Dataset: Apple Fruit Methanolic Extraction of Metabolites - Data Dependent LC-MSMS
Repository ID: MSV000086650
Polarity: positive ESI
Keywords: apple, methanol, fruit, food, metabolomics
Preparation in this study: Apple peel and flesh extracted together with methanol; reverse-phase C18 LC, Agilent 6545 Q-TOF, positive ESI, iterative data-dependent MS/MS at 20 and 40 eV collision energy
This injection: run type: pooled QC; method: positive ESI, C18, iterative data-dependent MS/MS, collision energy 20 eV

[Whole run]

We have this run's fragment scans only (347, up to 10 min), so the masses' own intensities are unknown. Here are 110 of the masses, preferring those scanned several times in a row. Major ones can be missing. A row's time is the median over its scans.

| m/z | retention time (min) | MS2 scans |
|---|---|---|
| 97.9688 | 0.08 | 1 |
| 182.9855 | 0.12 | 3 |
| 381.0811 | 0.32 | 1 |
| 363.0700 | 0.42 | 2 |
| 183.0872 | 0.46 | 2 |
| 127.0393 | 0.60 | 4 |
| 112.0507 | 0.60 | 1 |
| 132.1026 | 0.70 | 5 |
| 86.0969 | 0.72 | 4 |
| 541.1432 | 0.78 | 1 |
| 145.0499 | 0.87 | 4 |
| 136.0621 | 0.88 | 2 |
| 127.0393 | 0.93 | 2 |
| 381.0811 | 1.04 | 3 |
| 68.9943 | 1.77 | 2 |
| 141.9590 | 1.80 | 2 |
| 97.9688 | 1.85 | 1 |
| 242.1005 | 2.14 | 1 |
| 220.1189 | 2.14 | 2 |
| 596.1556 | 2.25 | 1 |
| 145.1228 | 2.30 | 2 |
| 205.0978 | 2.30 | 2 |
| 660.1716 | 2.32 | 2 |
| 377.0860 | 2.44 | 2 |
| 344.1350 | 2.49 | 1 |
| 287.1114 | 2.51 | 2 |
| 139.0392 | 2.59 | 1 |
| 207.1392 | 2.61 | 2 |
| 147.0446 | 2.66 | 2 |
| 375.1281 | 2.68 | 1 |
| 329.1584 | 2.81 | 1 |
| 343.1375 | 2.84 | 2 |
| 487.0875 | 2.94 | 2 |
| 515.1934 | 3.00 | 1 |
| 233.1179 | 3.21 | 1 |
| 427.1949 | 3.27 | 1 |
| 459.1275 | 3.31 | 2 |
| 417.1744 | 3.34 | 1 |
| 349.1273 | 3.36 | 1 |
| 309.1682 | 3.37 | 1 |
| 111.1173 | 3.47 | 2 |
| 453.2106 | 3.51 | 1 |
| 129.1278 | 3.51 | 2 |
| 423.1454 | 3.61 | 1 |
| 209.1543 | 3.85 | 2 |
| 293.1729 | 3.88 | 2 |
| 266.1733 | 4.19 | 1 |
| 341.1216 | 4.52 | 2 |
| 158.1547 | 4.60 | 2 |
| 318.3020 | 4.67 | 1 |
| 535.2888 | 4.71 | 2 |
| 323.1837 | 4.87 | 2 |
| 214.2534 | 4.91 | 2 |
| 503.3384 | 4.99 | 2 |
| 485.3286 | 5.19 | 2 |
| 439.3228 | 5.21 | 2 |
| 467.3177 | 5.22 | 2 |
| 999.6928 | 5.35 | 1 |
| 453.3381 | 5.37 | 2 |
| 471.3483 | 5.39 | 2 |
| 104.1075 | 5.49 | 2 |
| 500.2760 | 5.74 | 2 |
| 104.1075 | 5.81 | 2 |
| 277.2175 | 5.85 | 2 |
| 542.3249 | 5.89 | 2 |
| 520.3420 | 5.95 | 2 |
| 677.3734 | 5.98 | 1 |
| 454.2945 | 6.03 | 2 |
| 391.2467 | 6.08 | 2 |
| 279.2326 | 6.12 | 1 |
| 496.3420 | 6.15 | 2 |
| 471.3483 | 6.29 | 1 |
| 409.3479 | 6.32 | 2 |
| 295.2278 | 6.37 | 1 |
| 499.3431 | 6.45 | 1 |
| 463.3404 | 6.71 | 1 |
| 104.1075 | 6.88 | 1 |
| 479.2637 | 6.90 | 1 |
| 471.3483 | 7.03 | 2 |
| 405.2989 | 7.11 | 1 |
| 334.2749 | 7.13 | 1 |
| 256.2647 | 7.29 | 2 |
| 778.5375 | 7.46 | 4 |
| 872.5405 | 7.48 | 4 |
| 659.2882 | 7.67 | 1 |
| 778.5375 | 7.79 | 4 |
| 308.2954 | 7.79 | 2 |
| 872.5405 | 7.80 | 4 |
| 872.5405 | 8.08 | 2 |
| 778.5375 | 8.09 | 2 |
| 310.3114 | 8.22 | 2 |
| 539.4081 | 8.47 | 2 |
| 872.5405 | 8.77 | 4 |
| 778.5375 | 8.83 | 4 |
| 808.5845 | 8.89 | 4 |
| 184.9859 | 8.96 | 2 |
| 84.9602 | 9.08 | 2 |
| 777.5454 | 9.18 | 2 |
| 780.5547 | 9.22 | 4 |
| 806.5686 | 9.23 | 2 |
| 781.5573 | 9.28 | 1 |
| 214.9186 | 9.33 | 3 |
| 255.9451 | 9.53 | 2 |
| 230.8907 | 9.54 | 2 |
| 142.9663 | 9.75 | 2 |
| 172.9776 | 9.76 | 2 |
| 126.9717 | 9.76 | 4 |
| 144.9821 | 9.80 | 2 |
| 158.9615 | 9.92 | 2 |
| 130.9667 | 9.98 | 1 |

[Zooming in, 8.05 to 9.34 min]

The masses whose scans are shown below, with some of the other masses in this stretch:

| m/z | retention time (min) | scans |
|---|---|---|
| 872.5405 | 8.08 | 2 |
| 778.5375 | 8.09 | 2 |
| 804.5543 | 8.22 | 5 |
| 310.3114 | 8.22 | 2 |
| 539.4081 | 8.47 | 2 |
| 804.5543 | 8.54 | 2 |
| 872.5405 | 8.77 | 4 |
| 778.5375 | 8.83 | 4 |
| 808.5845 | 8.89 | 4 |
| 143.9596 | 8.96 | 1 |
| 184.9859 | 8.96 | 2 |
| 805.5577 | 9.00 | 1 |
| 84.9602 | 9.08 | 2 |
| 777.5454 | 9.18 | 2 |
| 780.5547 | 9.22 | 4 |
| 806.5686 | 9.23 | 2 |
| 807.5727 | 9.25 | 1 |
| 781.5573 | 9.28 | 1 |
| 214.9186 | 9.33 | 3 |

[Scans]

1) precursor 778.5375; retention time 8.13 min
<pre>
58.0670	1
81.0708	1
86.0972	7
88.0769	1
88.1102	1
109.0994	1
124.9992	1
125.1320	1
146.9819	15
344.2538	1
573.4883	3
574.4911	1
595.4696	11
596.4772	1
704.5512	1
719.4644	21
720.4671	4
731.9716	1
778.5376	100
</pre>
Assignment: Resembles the [M+Na]+ spectrum of PC 34:1 (m/z 782.5670); the precursor differs by -H4. Likely C42H78NO8P, observed as [M+Na]+. Most simply four fewer hydrogens (two more double bonds or rings), position undetermined.
Peaks: 81.0708 = C6H9+ | 86.0972 = C5H12N+ | 146.9819 = C2H5NaO4P+ | 596.4772 = C33H68NNaO4P+ | 719.4644 = C39H69NaO8P+ loss of C3H9N | 778.5376 = precursor

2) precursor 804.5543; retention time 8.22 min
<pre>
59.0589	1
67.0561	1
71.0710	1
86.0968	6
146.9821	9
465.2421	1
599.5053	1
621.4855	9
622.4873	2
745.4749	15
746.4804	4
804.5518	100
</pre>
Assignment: Ion formula C44H80NNaO8P+; adduct and structure open.
Peaks: 86.0968 = C5H12N+ | 146.9821 = C2H5NaO4P+ | 465.2421 = C25H38O6P+ | 804.5518 = precursor

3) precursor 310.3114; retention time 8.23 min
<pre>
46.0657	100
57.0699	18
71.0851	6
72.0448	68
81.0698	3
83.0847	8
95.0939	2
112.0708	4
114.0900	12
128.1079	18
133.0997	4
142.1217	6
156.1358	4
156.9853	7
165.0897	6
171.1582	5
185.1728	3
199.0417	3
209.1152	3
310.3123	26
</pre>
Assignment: C20H40NO+; most likely C20H39NO as [M+H]+. No structure assigned.
Peaks: 46.0657 = C2H8N+ | 57.0699 = C4H9+ | 71.0851 = C5H11+ | 72.0448 = C3H6NO+ | 128.1079 = C7H14NO+ | 310.3123 = precursor

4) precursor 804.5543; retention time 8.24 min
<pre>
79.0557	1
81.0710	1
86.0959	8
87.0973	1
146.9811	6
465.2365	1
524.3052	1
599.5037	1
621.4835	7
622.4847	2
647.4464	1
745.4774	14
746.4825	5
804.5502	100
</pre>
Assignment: Ion formula C44H80NNaO8P+; adduct and structure open. Likely class: Glycerophospholipids.
Peaks: 81.0710 = C6H9+ | 86.0959 = C5H12N+ | 745.4774 = C41H71NaO8P+ loss of C3H9N | 804.5502 = precursor

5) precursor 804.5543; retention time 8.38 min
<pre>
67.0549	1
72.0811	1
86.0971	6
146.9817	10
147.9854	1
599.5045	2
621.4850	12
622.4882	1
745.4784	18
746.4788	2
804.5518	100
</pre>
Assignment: C44H80NNaO8P+; most likely C44H80NO8P as [M+Na]+. No structure assigned.
Peaks: 67.0549 = C5H7+ | 86.0971 = C5H12N+ | 146.9817 = C2H5NaO4P+ | 745.4784 = C41H71NaO8P+ loss of C3H9N | 804.5518 = precursor

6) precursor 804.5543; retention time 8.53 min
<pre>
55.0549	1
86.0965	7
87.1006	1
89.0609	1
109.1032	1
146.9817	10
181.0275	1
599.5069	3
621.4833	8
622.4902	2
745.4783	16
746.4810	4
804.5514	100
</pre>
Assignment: Ion formula C44H80NNaO8P+; adduct and structure open. Likely class: Glycerophospholipids.
Peaks: 86.0965 = C5H12N+ | 146.9817 = C2H5NaO4P+ | 599.5069 = C39H67O4+ | 745.4783 = C41H71NaO8P+ loss of C3H9N | 804.5514 = precursor

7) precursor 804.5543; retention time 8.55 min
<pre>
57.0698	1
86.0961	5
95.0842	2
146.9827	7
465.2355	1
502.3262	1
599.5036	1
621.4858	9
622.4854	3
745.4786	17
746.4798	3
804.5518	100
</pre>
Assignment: Ion formula C44H80NNaO8P+; adduct and structure open. Likely class: Glycerophospholipids.
Peaks: 57.0698 = C4H9+ | 86.0961 = C5H12N+ | 146.9827 = C2H5NaO4P+ | 745.4786 = C41H71NaO8P+ loss of C3H9N | 804.5518 = precursor

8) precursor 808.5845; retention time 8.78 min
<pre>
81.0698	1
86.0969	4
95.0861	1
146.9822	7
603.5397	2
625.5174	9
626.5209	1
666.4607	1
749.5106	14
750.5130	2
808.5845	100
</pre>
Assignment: Ion formula C44H84NNaO8P+; adduct and structure open. Likely class: Glycerophospholipids.
Peaks: 81.0698 = C6H9+ | 86.0969 = C5H12N+ | 95.0861 = C7H11+ | 146.9822 = C2H5NaO4P+ | 749.5106 = C41H75NaO8P+ loss of C3H9N | 808.5845 = precursor

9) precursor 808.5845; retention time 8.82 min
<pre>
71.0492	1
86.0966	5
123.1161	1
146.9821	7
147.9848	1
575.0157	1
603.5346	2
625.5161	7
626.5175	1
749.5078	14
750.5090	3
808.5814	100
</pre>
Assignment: Ion formula C44H84NNaO8P+; adduct and structure open. Likely class: Glycerophospholipids.
Peaks: 71.0492 = C4H7O+ | 86.0966 = C5H12N+ | 146.9821 = C2H5NaO4P+ | 749.5078 = C41H75NaO8P+ loss of C3H9N | 808.5814 = precursor

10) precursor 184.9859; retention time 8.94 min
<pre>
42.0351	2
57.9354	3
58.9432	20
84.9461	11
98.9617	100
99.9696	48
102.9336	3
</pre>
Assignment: Likely inorganic or metal-containing ion.

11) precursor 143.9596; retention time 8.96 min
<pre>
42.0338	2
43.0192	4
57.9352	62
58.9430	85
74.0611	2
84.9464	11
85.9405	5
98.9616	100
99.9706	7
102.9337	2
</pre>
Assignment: Likely inorganic or metal-containing ion.

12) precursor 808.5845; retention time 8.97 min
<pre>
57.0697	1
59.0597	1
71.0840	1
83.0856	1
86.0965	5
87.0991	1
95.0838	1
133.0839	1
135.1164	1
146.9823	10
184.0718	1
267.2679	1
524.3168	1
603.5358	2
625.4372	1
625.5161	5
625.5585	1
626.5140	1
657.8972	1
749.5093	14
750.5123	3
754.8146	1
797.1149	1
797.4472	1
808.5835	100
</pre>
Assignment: Best ion formula, uncertain: C44H84NNaO8P+. Likely class: Glycerophospholipids.
Peaks: 57.0697 = C4H9+ | 86.0965 = C5H12N+ | 135.1164 = C10H15+ | 146.9823 = C2H5NaO4P+ | 267.2679 = C18H35O+ | 749.5093 = C41H75NaO8P+ loss of C3H9N | 808.5835 = precursor

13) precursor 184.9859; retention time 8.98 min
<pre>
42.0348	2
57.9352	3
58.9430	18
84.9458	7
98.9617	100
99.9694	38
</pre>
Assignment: Likely inorganic or metal-containing ion.

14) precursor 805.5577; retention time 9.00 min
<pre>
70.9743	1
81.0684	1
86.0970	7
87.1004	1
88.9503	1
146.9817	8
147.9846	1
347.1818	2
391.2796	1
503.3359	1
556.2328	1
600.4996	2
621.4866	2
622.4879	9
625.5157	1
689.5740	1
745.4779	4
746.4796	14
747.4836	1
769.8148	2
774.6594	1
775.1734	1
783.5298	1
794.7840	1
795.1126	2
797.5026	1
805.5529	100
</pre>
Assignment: Tentatively the lipid PC 36:4 (C44H80NO8P, [M+Na]+). What was isolated is the M+1 isotope of that ion.

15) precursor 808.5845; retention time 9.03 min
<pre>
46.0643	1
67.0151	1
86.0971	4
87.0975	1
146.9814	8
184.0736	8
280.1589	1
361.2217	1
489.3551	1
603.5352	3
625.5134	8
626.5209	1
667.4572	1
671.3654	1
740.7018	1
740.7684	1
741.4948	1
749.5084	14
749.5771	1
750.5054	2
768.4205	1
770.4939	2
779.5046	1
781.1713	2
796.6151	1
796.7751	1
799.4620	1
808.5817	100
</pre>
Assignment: C44H84NNaO8P+; most likely C44H84NO8P as [M+Na]+. No structure assigned. Likely class: Glycerophospholipids.
Peaks: 46.0643 = C2H8N+ | 67.0151 = C2H4NaO+ | 86.0971 = C5H12N+ | 146.9814 = C2H5NaO4P+ | 489.3551 = C28H50NaO5+ | 749.5084 = C41H75NaO8P+ loss of C3H9N | 750.5054 = C40H74NNaO8P+ loss of C4H10 | 808.5817 = precursor
Possible structures for C44H84NO8P [M+Na]+ (probability): CCCCCCCCC=CCCCCCCCC(=O)OCC(COC(=O)CCCCCCCC=CCCCCCCCC)OP(=O)([O-])OCC[N+](C)(C)C: 7% | other: 93%

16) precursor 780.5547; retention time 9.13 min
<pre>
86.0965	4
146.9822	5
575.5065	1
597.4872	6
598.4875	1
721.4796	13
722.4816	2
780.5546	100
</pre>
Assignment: Tentatively the lipid PC 34:2 (C42H80NO8P, [M+Na]+).
Peaks: 86.0965 = C5H12N+ | 146.9822 = C2H5NaO4P+ | 575.5065 = C37H67O4+ | 721.4796 = C39H71NaO8P+ loss of C3H9N | 780.5546 = precursor

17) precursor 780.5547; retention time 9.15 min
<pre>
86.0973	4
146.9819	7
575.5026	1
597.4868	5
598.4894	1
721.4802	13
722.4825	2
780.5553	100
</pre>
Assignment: Tentatively the lipid PC 34:2 (C42H80NO8P, [M+Na]+).
Peaks: 86.0973 = C5H12N+ | 146.9819 = C2H5NaO4P+ | 721.4802 = C39H71NaO8P+ loss of C3H9N | 780.5553 = precursor

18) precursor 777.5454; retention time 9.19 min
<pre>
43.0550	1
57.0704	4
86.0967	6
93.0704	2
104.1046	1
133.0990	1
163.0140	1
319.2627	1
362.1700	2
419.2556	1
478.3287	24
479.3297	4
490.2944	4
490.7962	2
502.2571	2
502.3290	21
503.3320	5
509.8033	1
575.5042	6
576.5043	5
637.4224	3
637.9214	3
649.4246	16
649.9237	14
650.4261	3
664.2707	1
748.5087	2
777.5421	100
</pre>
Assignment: Low-mass fragments fit 93.0704 C7H9+, 86.0967 C5H12N+, 57.0704 C4H9+.

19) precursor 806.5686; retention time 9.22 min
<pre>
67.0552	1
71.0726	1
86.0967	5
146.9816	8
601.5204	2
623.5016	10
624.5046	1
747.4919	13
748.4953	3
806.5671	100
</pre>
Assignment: Probably PC 36:3, C44H82NO8P, as [M+Na]+.
Peaks: 67.0552 = C5H7+ | 86.0967 = C5H12N+ | 146.9816 = C2H5NaO4P+ | 747.4919 = C41H73NaO8P+ loss of C3H9N | 806.5671 = precursor

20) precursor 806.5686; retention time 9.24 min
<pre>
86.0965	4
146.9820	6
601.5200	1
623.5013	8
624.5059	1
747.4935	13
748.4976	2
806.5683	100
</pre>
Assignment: Probably PC 36:3, C44H82NO8P, as [M+Na]+.
Peaks: 86.0965 = C5H12N+ | 146.9820 = C2H5NaO4P+ | 747.4935 = C41H73NaO8P+ loss of C3H9N | 806.5683 = precursor

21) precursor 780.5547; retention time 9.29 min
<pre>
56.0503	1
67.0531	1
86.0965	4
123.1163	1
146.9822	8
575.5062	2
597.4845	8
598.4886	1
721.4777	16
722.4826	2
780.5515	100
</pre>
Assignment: Tentatively the lipid PC 34:2 (C42H80NO8P, [M+Na]+).
Peaks: 86.0965 = C5H12N+ | 123.1163 = C9H15+ | 146.9822 = C2H5NaO4P+ | 575.5062 = C37H67O4+ | 721.4777 = C39H71NaO8P+ loss of C3H9N | 780.5515 = precursor

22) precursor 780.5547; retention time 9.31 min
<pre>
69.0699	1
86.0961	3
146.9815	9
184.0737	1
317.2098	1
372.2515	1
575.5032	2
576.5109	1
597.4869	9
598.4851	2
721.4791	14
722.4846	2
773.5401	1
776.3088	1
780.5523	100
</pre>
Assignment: Tentatively the lipid PC 34:2 (C42H80NO8P, [M+Na]+).
Peaks: 69.0699 = C5H9+ | 86.0961 = C5H12N+ | 146.9815 = C2H5NaO4P+ | 317.2098 = C18H30NaO3+ | 721.4791 = C39H71NaO8P+ loss of C3H9N | 780.5523 = precursor

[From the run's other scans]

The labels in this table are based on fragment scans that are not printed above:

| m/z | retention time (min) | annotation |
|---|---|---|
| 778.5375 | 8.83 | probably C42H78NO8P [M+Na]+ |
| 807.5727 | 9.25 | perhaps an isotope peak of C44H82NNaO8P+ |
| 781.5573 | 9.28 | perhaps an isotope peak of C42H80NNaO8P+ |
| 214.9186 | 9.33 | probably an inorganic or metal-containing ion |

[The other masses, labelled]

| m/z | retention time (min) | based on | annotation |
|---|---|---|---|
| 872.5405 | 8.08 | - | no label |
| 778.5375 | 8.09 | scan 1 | probably C42H78NO8P [M+Na]+ |
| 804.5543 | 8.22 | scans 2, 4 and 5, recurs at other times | probably C44H80NO8P [M+Na]+ (perhaps background, or a peak's tail) |
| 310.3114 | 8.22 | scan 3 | probably C20H39NO [M+H]+ |
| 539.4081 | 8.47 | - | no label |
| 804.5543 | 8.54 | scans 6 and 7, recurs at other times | C44H80NNaO8P+ (perhaps background, or a peak's tail) |
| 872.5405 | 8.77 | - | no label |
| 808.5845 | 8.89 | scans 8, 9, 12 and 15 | probably C44H84NO8P [M+Na]+ |
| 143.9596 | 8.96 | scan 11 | probably an inorganic or metal-containing ion |
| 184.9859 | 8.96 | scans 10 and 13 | probably an inorganic or metal-containing ion |
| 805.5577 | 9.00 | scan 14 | perhaps an isotope peak of C44H80NNaO8P+ |
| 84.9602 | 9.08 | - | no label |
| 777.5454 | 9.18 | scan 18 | no label |
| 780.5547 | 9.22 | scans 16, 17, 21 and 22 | tentatively PC 34:2, C42H80NO8P [M+Na]+ |
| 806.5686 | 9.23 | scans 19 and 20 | likely PC 36:3, C44H82NO8P [M+Na]+ |